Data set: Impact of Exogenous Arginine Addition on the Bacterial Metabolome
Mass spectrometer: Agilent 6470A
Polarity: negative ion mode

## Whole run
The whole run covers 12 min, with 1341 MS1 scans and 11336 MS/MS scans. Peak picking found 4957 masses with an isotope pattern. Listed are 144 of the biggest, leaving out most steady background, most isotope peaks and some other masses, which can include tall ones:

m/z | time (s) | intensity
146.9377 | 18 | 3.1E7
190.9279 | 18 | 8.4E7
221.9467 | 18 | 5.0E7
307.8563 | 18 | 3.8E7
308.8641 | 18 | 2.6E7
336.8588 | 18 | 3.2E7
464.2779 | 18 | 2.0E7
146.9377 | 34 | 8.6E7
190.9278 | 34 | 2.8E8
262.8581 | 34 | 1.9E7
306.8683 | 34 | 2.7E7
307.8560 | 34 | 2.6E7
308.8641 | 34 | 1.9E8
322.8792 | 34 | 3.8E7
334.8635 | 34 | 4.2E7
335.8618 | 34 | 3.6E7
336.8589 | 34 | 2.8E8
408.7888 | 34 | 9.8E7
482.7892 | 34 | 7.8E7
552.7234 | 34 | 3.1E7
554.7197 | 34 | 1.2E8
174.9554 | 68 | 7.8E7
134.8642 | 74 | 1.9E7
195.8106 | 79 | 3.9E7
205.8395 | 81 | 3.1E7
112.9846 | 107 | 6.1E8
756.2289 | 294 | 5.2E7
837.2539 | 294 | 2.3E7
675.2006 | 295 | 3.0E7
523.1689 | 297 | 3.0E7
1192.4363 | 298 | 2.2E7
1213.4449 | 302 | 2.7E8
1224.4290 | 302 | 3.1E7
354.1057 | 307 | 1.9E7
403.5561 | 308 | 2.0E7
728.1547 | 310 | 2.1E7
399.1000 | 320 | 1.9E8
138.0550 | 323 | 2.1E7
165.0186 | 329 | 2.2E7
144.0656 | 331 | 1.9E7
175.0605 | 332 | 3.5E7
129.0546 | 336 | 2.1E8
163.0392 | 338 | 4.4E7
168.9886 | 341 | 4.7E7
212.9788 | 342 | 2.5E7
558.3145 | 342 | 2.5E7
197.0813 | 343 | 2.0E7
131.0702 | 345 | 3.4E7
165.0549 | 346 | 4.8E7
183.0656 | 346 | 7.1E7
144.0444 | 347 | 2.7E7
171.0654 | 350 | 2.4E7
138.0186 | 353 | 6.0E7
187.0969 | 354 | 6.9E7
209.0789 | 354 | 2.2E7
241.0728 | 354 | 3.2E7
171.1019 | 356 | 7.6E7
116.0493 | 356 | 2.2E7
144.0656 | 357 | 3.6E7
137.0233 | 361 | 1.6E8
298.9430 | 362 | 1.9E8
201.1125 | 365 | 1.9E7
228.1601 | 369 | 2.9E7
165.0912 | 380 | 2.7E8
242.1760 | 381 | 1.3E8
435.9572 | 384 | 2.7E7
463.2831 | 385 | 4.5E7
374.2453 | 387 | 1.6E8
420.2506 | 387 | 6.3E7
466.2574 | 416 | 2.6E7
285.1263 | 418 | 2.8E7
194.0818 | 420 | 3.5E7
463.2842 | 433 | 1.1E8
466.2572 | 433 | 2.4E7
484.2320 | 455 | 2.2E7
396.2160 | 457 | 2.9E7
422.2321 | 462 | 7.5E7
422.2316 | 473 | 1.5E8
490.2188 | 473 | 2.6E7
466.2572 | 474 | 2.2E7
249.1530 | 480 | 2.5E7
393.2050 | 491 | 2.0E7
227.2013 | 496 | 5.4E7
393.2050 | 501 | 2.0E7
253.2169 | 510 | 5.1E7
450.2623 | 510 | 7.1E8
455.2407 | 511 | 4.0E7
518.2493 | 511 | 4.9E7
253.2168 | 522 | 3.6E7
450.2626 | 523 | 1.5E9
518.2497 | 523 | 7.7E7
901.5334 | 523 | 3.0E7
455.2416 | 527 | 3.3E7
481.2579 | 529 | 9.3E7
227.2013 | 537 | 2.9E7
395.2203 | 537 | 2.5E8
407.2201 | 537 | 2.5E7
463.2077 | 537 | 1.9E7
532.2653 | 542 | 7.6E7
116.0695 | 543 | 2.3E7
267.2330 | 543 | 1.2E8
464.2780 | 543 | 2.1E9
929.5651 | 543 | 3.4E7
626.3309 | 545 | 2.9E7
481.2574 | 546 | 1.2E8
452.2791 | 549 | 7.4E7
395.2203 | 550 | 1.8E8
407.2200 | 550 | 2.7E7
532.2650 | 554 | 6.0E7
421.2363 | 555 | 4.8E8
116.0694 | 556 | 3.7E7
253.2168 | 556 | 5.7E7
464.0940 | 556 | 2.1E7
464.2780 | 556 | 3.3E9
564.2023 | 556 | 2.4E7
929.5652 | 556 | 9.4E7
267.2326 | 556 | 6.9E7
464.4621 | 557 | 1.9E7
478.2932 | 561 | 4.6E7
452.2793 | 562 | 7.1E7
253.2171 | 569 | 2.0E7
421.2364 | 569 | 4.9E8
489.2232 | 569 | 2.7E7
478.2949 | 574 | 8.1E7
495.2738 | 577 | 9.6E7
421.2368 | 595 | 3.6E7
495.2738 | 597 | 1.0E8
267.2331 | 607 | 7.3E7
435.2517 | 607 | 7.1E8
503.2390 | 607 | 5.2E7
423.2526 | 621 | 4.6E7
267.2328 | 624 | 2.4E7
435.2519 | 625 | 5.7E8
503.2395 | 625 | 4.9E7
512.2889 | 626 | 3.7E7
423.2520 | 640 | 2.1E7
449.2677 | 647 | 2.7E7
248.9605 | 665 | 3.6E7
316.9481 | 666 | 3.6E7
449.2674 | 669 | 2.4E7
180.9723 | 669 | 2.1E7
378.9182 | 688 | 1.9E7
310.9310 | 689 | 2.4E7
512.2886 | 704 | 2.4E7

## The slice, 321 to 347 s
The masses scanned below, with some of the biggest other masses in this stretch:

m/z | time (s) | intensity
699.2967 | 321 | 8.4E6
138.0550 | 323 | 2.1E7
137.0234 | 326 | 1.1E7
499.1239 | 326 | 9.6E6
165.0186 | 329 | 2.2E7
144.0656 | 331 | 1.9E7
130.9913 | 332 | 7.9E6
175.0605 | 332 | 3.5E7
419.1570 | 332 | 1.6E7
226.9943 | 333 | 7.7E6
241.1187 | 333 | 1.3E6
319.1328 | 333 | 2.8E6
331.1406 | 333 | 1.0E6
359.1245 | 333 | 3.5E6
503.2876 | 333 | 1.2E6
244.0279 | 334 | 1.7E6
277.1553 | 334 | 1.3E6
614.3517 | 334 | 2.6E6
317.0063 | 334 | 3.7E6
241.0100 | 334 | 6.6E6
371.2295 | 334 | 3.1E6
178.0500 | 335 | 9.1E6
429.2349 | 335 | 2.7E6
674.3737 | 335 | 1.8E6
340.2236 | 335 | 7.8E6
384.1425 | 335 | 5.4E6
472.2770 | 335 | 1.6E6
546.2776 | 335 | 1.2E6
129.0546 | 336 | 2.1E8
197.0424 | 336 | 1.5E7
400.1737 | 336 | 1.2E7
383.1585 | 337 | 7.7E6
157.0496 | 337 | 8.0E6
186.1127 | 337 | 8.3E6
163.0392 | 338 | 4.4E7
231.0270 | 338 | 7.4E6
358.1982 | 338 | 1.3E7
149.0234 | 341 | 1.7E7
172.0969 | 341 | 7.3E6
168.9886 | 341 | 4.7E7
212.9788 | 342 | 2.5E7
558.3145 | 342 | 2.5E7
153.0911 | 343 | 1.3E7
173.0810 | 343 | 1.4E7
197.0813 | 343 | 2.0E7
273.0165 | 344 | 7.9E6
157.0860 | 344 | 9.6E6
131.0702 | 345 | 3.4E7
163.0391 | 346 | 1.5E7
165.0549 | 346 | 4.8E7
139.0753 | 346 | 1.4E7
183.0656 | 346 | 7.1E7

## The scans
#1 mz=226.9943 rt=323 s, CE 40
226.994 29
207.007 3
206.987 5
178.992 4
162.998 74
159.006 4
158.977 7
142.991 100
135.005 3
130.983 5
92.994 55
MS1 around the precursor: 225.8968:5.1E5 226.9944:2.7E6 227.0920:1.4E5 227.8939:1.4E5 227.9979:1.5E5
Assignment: The ion is C5H2F7O2-.
Assigned peaks: 92.994: C3F3- (loss of C2H2F4O2); 142.991: C4F5- (loss of CH2F2O2); 162.998: C4HF6- (loss of CHFO2); 206.987: C5HF6O2- (loss of HF); 226.994: precursor

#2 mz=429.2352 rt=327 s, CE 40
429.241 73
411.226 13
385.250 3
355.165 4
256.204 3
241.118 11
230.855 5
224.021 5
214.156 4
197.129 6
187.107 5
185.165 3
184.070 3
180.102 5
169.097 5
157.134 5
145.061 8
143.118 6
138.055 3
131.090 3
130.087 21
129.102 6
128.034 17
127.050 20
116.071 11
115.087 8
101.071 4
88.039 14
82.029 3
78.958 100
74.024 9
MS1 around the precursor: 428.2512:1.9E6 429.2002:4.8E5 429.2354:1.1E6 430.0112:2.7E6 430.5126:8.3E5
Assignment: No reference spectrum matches. No formula scored well. The spectrum may be mixed.

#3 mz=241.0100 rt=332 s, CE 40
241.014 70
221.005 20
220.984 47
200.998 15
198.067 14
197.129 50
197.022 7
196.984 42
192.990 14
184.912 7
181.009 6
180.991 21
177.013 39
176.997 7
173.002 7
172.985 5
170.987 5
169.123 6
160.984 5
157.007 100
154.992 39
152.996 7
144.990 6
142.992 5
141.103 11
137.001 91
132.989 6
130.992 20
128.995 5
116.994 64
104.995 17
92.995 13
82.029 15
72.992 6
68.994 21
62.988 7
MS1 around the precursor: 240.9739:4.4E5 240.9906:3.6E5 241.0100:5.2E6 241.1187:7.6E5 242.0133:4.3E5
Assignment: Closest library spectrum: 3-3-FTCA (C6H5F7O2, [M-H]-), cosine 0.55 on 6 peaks; too weak to name it. No formula scored well. Neutral losses: HF to 221.005.

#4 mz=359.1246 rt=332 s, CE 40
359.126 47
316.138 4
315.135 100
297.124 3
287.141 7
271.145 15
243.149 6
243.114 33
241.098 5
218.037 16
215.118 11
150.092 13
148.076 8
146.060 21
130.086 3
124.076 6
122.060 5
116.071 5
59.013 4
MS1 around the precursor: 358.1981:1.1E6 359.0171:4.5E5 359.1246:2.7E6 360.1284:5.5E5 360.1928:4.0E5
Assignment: Likely formula C18H20N2O6 ([M-H]-, ion C18H19N2O6-). Class: Tetrapyrroles and derivatives.
Chance of each structure for C18H20N2O6 [M-H]-: CC1=C(CCC(=O)O)C(=Cc2[nH]c(C=O)c(C)c2CCC(=O)O)NC1=O (in silico): 0.12; other: 0.88
Assigned peaks: 59.013: C2H3O2-; 116.071: C5H10NO2-; 122.060: C7H8NO-; 124.076: C7H10NO-; 146.060: C9H8NO-; 148.076: C9H10NO-; 150.092: C9H12NO-; 215.118: C13H15N2O- (loss of C5H4O5); 241.098: C14H13N2O2- (loss of C4H6O4); 243.114: C14H15N2O2- (loss of C4H4O4); 243.149: C15H19N2O- (loss of C3O5); 271.145: C16H19N2O2- (loss of C2O4); 287.141: C16H19N2O3- (loss of C2O3); 315.135: C17H19N2O4- (loss of CO2); 359.126: precursor

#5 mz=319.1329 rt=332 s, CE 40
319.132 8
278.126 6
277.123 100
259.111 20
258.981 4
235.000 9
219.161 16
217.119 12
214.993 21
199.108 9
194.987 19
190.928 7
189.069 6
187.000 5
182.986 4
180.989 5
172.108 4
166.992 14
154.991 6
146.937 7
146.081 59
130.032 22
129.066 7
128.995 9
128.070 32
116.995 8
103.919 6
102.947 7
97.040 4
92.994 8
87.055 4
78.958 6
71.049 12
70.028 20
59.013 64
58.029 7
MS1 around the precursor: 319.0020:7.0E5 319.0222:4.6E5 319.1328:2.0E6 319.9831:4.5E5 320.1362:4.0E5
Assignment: The ion is C13H23N2O5S-. Class: Carboxylic acids and derivatives.
Assigned peaks: 58.029: C2H4NO-; 59.013: C2H3O2-; 70.028: C3H4NO-; 71.049: C4H7O-; 116.995: C2HN2O4-; 128.070: C6H10NO2- (loss of C7H13NO3S); 128.995: C3HN2O4- (loss of C10H22OS); 129.066: C5H9N2O2- (loss of C8H14O3S); 130.032: C5H8NOS- (loss of C8H15NO4); 146.081: C6H12NO3- (loss of C7H11NO2S); 154.991: C5H3N2O2S-; 189.069: C7H13N2O2S- (loss of C6H10O3); 199.108: C9H15N2O3- (loss of C4H8O2S); 217.119: C9H17N2O4- (loss of C4H6OS); 259.111: C11H19N2O3S- (loss of C2H4O2); 277.123: C11H21N2O4S- (loss of C2H2O); 319.132: precursor

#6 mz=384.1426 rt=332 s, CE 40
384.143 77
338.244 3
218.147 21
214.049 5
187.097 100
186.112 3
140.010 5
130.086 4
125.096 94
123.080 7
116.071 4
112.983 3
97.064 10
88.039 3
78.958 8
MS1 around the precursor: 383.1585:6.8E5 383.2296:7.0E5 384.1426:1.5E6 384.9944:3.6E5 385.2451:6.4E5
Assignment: Tentatively the lipid LPE 9:1;O2 (C14H28NO9P, [M-H]-).
Assigned peaks: 78.958: O3P-; 97.064: C6H9O-; 123.080: C8H11O-; 125.096: C8H13O-; 130.086: C6H12NO2-; 140.010: C2H7NO4P-; 187.097: C9H15O4- (loss of C5H12NO5P); 214.049: C5H13NO6P- (loss of C9H14O3); 384.143: precursor

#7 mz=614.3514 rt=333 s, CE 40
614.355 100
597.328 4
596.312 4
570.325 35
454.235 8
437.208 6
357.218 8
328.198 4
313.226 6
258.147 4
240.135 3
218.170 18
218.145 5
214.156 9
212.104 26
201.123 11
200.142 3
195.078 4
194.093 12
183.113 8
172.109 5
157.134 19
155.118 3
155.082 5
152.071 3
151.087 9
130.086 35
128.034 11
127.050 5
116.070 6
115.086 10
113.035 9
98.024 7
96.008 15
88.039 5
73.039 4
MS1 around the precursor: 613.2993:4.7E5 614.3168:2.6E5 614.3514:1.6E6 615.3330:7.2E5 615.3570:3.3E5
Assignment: Best ion formula, uncertain: C27H48N7O9-.
Assigned peaks: 73.039: C2H5N2O-; 88.039: C3H6NO2-; 96.008: C4H2NO2-; 98.024: C4H4NO2-; 113.035: C4H5N2O2-; 115.086: C5H11N2O-; 116.070: C5H10NO2-; 127.050: C5H7N2O2-; 128.034: C5H6NO3-; 130.086: C6H12NO2-; 151.087: C8H11N2O-; 152.071: C8H10NO2-; 155.082: C7H11N2O2-; 155.118: C8H15N2O-; 157.134: C8H17N2O-; 172.109: C7H14N3O2-; 183.113: C9H15N2O2-; 194.093: C9H12N3O2-; 195.078: C9H11N2O3-; 200.142: C14H18N-; 201.123: C9H17N2O3-; 212.104: C9H14N3O3-; 218.170: C7H20N7O-; 570.325: C25H44N7O8- (loss of C2H4O); 597.328: C27H45N6O9- (loss of NH3); 614.355: precursor

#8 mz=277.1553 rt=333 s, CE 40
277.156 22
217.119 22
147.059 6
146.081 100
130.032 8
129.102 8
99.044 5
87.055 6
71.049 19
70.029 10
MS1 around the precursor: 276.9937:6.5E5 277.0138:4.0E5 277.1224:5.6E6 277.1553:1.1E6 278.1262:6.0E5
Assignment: Likely formula C15H22N2O3 ([M-H]-, ion C15H21N2O3-). Class: Carboxylic acids and derivatives. The spectrum may be mixed.
Assigned peaks: 70.029: C3H4NO-; 71.049: C4H7O-; 87.055: C3H7N2O- (loss of C12H14O2); 99.044: C5H7O2- (loss of C10H14N2O); 129.102: C6H13N2O- (loss of C9H8O2); 146.081: C6H12NO3- (loss of C9H9N); 277.156: precursor

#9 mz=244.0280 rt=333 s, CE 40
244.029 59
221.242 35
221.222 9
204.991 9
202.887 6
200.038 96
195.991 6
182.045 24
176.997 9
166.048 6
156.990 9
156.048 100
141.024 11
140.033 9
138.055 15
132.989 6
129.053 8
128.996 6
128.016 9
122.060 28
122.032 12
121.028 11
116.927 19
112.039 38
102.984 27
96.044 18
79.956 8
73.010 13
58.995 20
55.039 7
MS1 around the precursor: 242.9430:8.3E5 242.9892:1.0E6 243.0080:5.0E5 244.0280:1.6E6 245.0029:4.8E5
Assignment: Best ion formula, uncertain: C9H10NO5S-.
Chance of each structure for C9H11NO5S [M-H]-: 2-(ethylamino)-5-sulfobenzoic acid, CCNc1ccc(S(=O)(=O)O)cc1C(=O)O: 0.20; other: 0.80
Assigned peaks: 58.995: C2H3S- (loss of C7H7NO5); 73.010: C3H5S- (loss of C6H5NO5); 96.044: C5H6NO- (loss of C4H4O4S); 102.984: C3H3O2S- (loss of C6H7NO3); 112.039: C5H6NO2- (loss of C4H4O3S); 121.028: C7H5O2- (loss of C2H5NO3S); 122.060: C7H8NO- (loss of C2H2O4S); 128.016: C5H6NOS- (loss of C4H4O4); 129.053: C6H9O3- (loss of C3HNO2S); 138.055: C7H8NO2- (loss of C2H2O3S); 140.033: C6H6NO3- (loss of C3H4O2S); 156.048: C7H10NOS- (loss of C2O4); 166.048: C8H8NO3- (loss of CH2O2S); 182.045: C8H8NO4- (loss of CH2OS); 200.038: C8H10NO3S- (loss of CO2); 244.029: precursor

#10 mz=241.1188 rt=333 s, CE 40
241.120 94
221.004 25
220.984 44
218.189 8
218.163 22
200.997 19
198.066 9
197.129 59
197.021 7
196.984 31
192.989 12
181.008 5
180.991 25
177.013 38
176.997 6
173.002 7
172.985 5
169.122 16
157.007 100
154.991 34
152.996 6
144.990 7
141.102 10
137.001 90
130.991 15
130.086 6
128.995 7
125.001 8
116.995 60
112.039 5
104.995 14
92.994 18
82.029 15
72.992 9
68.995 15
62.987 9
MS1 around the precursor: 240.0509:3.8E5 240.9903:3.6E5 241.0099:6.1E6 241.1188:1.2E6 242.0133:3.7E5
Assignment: Likely formula C11H18N2O4 ([M-H]-, ion C11H17N2O4-). Some main peaks are unassigned, so the spectrum may be mixed. The spectrum may be mixed.

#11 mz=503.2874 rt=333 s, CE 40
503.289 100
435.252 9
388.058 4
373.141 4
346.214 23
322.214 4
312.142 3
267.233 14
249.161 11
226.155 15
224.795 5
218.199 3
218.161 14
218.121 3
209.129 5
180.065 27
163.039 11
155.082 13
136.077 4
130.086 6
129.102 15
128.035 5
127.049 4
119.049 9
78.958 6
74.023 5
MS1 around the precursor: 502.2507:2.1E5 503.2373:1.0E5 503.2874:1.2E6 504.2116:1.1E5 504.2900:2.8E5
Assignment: Best ion formula, uncertain: C26H39N4O6-.
Assigned peaks: 74.023: C2H4NO2-; 119.049: C8H7O-; 127.049: C5H7N2O2-; 128.035: C5H6NO3-; 129.102: C6H13N2O-; 130.086: C6H12NO2-; 136.077: C8H10NO-; 155.082: C7H11N2O2-; 163.039: C9H7O3-; 180.065: C9H10NO3-; 209.129: C11H17N2O2-; 226.155: C11H20N3O2-; 267.233: C17H31O2-; 312.142: C15H22NO6- (loss of C11H17N3); 373.141: C19H21N2O6- (loss of C7H18N2); 503.289: precursor

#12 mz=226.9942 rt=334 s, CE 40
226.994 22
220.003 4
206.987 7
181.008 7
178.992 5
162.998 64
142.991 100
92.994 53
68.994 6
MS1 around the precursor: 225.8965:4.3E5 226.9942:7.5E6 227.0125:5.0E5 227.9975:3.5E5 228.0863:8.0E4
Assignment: The ion is C5H2F7O2-.
Assigned peaks: 68.994: CF3- (loss of C4H2F4O2); 92.994: C3F3- (loss of C2H2F4O2); 142.991: C4F5- (loss of CH2F2O2); 162.998: C4HF6- (loss of CHFO2); 178.992: C4HF6O- (loss of CHFO); 206.987: C5HF6O2- (loss of HF); 226.994: precursor

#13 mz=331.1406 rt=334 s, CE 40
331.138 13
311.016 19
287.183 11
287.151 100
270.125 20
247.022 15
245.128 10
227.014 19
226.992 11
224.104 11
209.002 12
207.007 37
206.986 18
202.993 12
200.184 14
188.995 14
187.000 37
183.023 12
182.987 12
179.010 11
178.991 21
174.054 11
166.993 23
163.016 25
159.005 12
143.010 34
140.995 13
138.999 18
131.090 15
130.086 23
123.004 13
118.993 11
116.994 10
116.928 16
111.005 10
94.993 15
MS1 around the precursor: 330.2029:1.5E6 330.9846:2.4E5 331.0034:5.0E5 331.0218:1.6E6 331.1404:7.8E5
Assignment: The ion is C16H19N4O4-. The spectrum may be mixed.

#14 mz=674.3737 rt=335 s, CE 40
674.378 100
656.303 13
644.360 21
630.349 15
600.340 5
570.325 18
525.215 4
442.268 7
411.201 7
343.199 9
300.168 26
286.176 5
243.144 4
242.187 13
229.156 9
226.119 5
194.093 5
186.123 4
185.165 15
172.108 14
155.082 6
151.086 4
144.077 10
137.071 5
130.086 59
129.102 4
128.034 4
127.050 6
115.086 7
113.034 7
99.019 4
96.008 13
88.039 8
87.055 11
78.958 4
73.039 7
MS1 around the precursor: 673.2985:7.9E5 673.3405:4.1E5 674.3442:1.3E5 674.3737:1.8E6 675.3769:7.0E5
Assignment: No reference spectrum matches. No formula scored well. Neutral losses: CH2O to 644.360.

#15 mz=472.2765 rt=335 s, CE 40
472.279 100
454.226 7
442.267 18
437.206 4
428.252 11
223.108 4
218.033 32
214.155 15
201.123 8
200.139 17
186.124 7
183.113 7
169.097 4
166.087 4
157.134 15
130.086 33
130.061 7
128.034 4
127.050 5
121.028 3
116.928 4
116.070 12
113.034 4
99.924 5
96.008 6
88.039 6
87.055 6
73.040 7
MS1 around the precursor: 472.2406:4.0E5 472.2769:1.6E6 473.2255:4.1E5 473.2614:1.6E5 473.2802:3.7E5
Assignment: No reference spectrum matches. No formula scored well. Neutral losses: CH2O to 442.267.

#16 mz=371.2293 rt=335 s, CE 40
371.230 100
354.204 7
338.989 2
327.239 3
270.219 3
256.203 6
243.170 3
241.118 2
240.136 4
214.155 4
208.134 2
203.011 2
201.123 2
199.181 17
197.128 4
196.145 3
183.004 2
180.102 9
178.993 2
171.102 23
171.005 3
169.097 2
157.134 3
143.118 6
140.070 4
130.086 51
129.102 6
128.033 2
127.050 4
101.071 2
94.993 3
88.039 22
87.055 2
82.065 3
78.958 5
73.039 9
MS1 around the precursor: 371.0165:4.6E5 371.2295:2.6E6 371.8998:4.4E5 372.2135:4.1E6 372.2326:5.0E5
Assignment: Likely formula C17H32N4O5 ([M-H]-, ion C17H31N4O5-).
Assigned peaks: 73.039: C2H5N2O-; 82.065: C5H8N-; 88.039: C3H6NO2-; 101.071: C4H9N2O-; 127.050: C5H7N2O2-; 129.102: C6H13N2O-; 130.086: C6H12NO2-; 140.070: C7H10NO2-; 143.118: C7H15N2O-; 157.134: C8H17N2O-; 169.097: C8H13N2O2-; 171.005: C5H3N2O5-; 171.102: C9H15O3-; 180.102: C10H14NO2- (loss of C7H17N3O3); 196.145: C10H18N3O- (loss of C7H13NO4); 197.128: C10H17N2O2- (loss of C7H14N2O3); 199.181: C11H23N2O- (loss of C6H8N2O4); 201.123: C9H17N2O3- (loss of C8H14N2O2); 208.134: C12H18NO2- (loss of C5H13N3O3); 214.155: C10H20N3O2- (loss of C7H11NO3); 243.170: C12H23N2O3- (loss of C5H8N2O2); 256.203: C13H26N3O2- (loss of C4H5NO3); 270.219: C14H28N3O2- (loss of C3H3NO3); 327.239: C16H31N4O3- (loss of CO2); 354.204: C17H28N3O5- (loss of NH3); 371.230: precursor

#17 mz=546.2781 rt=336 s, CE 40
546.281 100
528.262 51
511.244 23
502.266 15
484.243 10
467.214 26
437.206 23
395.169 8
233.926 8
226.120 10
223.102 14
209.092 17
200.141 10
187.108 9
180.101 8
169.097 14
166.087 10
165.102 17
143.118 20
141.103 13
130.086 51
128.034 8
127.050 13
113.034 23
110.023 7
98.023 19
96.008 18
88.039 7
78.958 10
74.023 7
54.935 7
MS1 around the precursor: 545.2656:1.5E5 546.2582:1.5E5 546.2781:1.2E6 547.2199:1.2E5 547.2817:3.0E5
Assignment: The ion is C23H40N5O10-. Another ion of the same compound would help confirm this.
Assigned peaks: 88.039: C3H6NO2-; 96.008: C4H2NO2-; 110.023: C5H4NO2-; 113.034: C4H5N2O2-; 127.050: C5H7N2O2-; 128.034: C5H6NO3-; 130.086: C6H12NO2-; 141.103: C7H13N2O-; 143.118: C7H15N2O-; 165.102: C9H13N2O-; 166.087: C9H12NO2-; 169.097: C8H13N2O2-; 180.101: C10H14NO2-; 187.108: C8H15N2O3-; 200.141: C14H18N-; 209.092: C10H13N2O3-; 223.102: C6H15N4O5-; 395.169: C20H27O8- (loss of C3H13N5O2); 437.206: C20H29N4O7-; 467.214: C21H31N4O8-; 484.243: C21H34N5O8- (loss of C2H6O2); 528.262: C23H38N5O9- (loss of H2O); 546.281: precursor

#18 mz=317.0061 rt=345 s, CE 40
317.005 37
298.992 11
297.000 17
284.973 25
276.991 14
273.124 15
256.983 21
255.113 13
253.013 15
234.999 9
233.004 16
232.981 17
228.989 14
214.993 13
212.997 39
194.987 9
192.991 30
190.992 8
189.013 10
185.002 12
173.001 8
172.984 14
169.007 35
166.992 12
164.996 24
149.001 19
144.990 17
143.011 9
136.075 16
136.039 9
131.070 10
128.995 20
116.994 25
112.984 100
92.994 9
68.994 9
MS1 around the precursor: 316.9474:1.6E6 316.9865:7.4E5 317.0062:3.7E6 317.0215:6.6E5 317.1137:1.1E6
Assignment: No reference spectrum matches. No formula scored well. The spectrum may be mixed.

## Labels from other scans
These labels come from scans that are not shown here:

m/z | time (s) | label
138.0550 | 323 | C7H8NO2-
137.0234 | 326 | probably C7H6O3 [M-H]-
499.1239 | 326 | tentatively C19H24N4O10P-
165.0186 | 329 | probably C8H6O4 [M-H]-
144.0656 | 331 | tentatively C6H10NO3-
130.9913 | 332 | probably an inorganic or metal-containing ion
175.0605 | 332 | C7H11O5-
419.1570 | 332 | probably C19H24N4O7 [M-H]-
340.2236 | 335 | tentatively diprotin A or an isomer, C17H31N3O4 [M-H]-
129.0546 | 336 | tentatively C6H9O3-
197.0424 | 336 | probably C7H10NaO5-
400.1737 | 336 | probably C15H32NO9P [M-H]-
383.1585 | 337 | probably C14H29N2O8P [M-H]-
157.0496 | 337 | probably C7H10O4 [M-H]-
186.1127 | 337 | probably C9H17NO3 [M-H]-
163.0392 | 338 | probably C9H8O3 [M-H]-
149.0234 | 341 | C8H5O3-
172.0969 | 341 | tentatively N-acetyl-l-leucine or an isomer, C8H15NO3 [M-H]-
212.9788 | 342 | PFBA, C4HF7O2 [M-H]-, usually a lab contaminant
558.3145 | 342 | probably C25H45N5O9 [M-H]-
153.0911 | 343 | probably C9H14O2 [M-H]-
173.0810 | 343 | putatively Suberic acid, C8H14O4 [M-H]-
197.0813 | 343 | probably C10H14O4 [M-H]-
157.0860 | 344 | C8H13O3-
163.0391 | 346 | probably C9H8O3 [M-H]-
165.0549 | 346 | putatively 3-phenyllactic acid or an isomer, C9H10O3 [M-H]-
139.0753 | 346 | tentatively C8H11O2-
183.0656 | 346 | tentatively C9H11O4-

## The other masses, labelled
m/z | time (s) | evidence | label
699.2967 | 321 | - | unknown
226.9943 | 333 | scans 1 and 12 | C5H2F7O2-
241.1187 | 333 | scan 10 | probably C11H18N2O4 [M-H]- (the spectrum may be mixed)
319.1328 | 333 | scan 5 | C13H23N2O5S-
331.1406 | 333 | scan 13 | probably C16H19N4O4- (the spectrum may be mixed)
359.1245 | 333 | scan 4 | probably C18H20N2O6 [M-H]-
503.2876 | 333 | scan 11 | tentatively C26H39N4O6-
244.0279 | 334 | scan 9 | tentatively C9H10NO5S-
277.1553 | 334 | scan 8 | probably C15H22N2O3 [M-H]- (the spectrum may be mixed)
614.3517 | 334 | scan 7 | tentatively C27H48N7O9-
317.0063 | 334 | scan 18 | unknown
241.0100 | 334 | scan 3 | unknown
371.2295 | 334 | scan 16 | probably C17H32N4O5 [M-H]-
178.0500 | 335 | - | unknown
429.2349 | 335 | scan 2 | unknown
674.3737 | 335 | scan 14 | unknown
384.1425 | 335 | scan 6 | tentatively LPE 9:1;O2, C14H28NO9P [M-H]-
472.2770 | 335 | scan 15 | unknown
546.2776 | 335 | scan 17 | probably C23H40N5O10-
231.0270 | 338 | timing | probably [M-H+HCOONa]- of the molecule that gives 163.0392 (C9H8O3)
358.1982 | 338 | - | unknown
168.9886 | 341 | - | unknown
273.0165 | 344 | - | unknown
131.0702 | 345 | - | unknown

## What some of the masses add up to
- At 338 s, 2 masses probably come from one molecule, C9H8O3: 163.0392 [M-H]- and 231.0270 [M-H+HCOONa]-.